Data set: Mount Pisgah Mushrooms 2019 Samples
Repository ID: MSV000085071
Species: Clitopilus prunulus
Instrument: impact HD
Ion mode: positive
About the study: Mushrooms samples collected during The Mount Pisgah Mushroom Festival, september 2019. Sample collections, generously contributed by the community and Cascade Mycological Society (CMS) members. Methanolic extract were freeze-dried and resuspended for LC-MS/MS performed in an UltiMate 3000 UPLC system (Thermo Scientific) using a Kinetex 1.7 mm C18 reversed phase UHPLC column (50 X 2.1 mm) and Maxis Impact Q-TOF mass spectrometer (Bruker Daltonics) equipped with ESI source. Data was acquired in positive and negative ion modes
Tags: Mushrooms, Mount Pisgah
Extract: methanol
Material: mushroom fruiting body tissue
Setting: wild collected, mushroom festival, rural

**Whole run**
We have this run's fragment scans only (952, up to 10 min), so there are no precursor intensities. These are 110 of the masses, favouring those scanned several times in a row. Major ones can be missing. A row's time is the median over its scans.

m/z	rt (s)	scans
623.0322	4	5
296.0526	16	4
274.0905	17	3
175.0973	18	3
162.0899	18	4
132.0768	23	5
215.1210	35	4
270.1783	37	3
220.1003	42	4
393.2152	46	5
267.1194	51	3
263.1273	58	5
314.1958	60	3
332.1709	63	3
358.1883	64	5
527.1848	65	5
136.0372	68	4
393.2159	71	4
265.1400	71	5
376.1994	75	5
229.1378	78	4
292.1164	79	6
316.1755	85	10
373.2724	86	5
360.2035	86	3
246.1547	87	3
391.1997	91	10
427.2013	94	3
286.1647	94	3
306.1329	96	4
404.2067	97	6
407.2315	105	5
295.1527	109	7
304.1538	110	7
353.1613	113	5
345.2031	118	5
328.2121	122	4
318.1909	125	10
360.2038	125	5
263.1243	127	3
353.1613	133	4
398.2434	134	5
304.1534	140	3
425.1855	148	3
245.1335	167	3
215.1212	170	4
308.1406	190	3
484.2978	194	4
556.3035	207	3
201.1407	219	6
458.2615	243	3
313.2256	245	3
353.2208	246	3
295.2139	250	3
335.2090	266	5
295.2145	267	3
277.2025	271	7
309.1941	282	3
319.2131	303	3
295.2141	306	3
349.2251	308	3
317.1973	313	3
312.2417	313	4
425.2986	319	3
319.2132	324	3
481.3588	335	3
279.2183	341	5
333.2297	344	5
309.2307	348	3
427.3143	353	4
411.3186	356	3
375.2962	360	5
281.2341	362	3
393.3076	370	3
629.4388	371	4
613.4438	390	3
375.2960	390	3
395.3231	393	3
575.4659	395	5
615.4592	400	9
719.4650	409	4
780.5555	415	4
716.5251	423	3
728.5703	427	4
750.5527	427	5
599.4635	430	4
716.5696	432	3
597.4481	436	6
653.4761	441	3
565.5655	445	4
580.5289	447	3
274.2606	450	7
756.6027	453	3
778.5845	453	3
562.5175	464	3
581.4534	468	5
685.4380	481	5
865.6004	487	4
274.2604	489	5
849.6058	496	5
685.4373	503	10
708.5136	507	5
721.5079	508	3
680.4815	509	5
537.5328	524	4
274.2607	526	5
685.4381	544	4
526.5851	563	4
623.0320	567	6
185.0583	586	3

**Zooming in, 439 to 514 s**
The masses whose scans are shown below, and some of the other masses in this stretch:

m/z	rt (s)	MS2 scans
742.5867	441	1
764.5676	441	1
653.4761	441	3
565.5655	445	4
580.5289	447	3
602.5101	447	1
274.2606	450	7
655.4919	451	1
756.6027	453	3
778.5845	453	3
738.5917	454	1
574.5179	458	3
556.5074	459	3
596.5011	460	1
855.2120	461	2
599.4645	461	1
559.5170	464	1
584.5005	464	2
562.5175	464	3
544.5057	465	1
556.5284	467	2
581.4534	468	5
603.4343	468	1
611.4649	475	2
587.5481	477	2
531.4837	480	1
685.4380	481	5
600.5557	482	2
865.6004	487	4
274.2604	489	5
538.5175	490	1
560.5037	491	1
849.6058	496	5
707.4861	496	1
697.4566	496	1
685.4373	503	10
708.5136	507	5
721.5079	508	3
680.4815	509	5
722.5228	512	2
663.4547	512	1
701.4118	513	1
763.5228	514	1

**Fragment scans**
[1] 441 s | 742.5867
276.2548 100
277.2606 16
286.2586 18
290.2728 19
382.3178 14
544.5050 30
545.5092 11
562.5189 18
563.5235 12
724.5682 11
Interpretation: Likely the lipid HexCer 36:2;O3 (C42H79NO9, [M+H]+).
Assigned peaks:
724.5682 C42H78NO8+ (H2O lost)
562.5189 C36H68NO3+
276.2548 C15H34NO3+

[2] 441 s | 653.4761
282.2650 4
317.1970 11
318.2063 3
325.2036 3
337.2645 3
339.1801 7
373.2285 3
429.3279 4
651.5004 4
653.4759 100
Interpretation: No confident formula. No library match.

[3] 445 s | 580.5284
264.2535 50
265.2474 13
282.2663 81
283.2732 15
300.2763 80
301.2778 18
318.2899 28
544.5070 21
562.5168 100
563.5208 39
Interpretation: Precursor loses H2O to 562.5168, 2 H2O to 544.5070. No confident formula. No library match.

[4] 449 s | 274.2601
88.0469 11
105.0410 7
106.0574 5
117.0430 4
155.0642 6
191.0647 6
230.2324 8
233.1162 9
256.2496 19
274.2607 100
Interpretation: Precursor loses H2O to 256.2496. No confident formula. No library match.

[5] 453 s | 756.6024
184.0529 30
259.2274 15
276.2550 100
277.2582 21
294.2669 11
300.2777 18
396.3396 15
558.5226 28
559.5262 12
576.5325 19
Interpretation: Best ion formula, uncertain: C43H82NO9+. A better scan would help confirm this.

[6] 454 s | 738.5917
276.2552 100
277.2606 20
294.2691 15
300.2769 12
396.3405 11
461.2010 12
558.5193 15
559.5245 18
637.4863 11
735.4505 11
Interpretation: Best ion formula, uncertain: C43H80NO8+. Another ion of the same compound would help confirm this.

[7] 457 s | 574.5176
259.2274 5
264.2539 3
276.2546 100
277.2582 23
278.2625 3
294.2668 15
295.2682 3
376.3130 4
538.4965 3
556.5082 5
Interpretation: Ranked ion formulas (unconfirmed): C37H68NO3+, score 0.71. Top candidate: [M+H]+ of C37H67NO3. If C37H68NO3+: assigned product ions: 556.5082 C37H66NO2+, 276.2546 C15H34NO3+, 259.2274 C15H31O3+. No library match.

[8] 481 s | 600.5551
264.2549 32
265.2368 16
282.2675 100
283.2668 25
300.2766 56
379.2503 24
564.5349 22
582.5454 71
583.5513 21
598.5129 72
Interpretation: Precursor loses H2O to 582.5454, 2 H2O to 564.5349. No confident formula. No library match.

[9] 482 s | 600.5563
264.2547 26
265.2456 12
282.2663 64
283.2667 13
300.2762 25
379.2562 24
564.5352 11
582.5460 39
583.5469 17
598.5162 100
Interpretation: Precursor loses H2O to 582.5460, 2 H2O to 564.5352. No confident formula. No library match.

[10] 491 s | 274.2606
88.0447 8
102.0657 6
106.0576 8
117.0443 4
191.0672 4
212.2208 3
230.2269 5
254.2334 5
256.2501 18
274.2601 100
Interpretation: Precursor loses H2O to 256.2501. Fragments with one fitting formula: 102.0657 C3H8N3O+. No confident formula. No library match.

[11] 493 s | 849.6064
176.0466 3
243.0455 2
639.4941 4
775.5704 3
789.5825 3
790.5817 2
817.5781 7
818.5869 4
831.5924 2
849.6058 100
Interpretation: Precursor loses H2O to 831.5924, CH4O to 817.5781, C2H4O2 to 789.5825. No confident formula. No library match.

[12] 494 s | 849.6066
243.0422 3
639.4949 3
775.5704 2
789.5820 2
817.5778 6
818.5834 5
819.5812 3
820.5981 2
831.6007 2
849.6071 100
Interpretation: Precursor loses CH4O to 817.5778, C2H4O2 to 789.5820. No confident formula. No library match.

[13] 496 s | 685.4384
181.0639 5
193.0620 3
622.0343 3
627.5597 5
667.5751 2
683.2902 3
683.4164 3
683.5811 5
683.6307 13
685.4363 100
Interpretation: Best ion formula, uncertain: C42H63NaO4P+. Another ion of the same compound would help confirm this.

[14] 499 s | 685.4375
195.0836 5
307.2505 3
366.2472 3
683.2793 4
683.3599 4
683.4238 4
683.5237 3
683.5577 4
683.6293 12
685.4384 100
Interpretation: Best ion formula, uncertain: C42H63NaO4P+. Another ion of the same compound would help confirm this.

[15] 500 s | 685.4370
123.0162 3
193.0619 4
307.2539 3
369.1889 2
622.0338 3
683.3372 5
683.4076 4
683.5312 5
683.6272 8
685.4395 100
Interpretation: Best ion formula, uncertain: C42H63NaO4P+. Another ion of the same compound would help confirm this.

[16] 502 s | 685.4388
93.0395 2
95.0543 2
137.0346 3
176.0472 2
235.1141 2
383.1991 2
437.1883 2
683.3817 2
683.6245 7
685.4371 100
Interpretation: Best ion formula, uncertain: C42H63NaO4P+. Another ion of the same compound would help confirm this.

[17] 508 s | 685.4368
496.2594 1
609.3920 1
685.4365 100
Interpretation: Best ion formula, uncertain: C42H63NaO4P+. Another ion of the same compound would help confirm this.

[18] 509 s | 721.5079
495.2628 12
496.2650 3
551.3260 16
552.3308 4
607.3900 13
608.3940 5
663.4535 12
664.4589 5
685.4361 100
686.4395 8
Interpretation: Best ion formula, uncertain: C44H70N2O4P+. Another ion of the same compound would help confirm this. Some main peaks are unassigned, so the spectrum may be mixed.

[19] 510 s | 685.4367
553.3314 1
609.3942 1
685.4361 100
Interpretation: Best ion formula, uncertain: C42H63NaO4P+. Another ion of the same compound would help confirm this.

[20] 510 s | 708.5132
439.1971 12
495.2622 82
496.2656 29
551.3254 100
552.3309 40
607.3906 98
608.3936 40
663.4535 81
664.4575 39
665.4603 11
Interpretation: Precursor loses C2H7N to 663.4535. Ranked ion formulas (unconfirmed): C37H76NO7P2+, score 0.09. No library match.

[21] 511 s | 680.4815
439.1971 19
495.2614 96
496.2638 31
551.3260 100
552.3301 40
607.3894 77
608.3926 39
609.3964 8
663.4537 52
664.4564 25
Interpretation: [M+NH4]+ of C42H63O4P, probably Tris(2,4-di-tert-butylphenyl)phosphate, CC(C)(C)c1ccc(OP(=O)(Oc2ccc(C(C)(C)C)cc2C(C)(C)C)Oc2ccc(C(C)(C)C)cc2C(C)(C)C)c(C(C)(C)C)c1.

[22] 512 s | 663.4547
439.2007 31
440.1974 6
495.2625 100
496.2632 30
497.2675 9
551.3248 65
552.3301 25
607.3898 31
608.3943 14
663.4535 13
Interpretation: Appears at about the same time as scan 21, and the two masses fit one molecule, C42H63O4P, as [M+NH4]+ there and [M+H]+ here. That would make the ion C42H64O4P+.

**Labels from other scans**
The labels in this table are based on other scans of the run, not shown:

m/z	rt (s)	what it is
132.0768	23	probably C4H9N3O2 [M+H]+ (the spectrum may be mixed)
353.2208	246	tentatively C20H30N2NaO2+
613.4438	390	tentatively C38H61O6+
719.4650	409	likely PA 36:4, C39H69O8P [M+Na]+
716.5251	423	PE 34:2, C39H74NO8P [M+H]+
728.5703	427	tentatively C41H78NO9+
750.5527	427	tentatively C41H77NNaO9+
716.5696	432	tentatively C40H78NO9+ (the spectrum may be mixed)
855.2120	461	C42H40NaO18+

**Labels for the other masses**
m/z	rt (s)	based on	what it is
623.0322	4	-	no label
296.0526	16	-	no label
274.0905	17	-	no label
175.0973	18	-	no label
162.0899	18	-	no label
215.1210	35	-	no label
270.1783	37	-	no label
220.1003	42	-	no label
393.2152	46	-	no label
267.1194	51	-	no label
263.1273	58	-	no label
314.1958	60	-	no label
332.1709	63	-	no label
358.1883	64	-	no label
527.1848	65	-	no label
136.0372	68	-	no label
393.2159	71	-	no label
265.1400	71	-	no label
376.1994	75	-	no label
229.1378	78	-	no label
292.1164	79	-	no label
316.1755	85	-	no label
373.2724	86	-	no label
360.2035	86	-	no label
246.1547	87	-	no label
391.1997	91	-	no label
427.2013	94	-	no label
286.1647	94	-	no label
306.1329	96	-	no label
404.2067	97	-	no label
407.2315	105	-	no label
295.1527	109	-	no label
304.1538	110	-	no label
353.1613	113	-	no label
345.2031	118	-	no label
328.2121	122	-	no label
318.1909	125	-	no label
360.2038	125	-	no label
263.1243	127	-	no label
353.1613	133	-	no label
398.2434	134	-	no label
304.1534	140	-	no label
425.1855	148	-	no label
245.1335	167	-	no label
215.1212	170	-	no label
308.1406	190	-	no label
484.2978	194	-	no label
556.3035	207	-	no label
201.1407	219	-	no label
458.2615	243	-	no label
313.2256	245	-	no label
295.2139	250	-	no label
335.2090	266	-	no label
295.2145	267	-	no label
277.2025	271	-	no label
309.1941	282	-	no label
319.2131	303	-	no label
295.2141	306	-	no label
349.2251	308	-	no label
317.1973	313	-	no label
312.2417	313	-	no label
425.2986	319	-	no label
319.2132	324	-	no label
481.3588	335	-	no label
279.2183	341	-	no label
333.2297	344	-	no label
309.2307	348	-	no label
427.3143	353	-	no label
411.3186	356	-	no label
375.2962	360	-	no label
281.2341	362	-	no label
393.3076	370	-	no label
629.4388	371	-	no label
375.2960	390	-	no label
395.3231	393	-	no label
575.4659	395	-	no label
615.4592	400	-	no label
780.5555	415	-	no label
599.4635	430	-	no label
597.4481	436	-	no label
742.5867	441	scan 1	likely HexCer 36:2;O3, C42H79NO9 [M+H]+
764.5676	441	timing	probably [M+Na]+ of the molecule that gives 742.5867 (likely HexCer 36:2;O3)
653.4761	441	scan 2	no label
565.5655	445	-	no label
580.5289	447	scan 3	no label
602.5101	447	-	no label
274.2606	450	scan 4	no label
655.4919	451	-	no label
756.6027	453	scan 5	tentatively C43H82NO9+
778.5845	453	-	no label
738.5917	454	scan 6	tentatively C43H80NO8+
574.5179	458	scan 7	no label
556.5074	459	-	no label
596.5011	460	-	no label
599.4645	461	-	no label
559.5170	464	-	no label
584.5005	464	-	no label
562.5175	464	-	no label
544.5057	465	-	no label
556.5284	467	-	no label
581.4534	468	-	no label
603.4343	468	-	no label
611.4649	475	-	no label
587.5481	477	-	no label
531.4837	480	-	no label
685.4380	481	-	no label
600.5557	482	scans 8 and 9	no label
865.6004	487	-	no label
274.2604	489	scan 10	no label
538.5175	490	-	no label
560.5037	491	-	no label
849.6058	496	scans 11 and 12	no label
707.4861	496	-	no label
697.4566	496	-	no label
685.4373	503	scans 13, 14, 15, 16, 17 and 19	tentatively C42H63NaO4P+
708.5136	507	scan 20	no label
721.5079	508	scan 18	tentatively C44H70N2O4P+ (the spectrum may be mixed)
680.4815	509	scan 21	likely Tris(2,4-di-tert-butylphenyl)phosphate, C42H63O4P [M+NH4]+, usually a lab contaminant
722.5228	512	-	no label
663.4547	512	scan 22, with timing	probably [M+H]+ of the molecule that gives 680.4815 (likely Tris(2,4-di-tert-butylphenyl)phosphate), usually a lab contaminant
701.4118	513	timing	probably [M+K]+ of the molecule that gives 680.4815 (likely Tris(2,4-di-tert-butylphenyl)phosphate), usually a lab contaminant
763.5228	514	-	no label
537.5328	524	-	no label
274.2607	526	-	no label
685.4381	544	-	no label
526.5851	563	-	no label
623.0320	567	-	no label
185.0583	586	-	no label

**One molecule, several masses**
- At 441 s, 2 masses probably come from one molecule, likely HexCer 36:2;O3 (C42H79NO9): 742.5867 [M+H]+ and 764.5676 [M+Na]+.
- At 509 s, 3 masses probably come from one molecule, likely Tris(2,4-di-tert-butylphenyl)phosphate (C42H63O4P), usually a lab contaminant: 680.4815 [M+NH4]+, 663.4547 [M+H]+ and 701.4118 [M+K]+.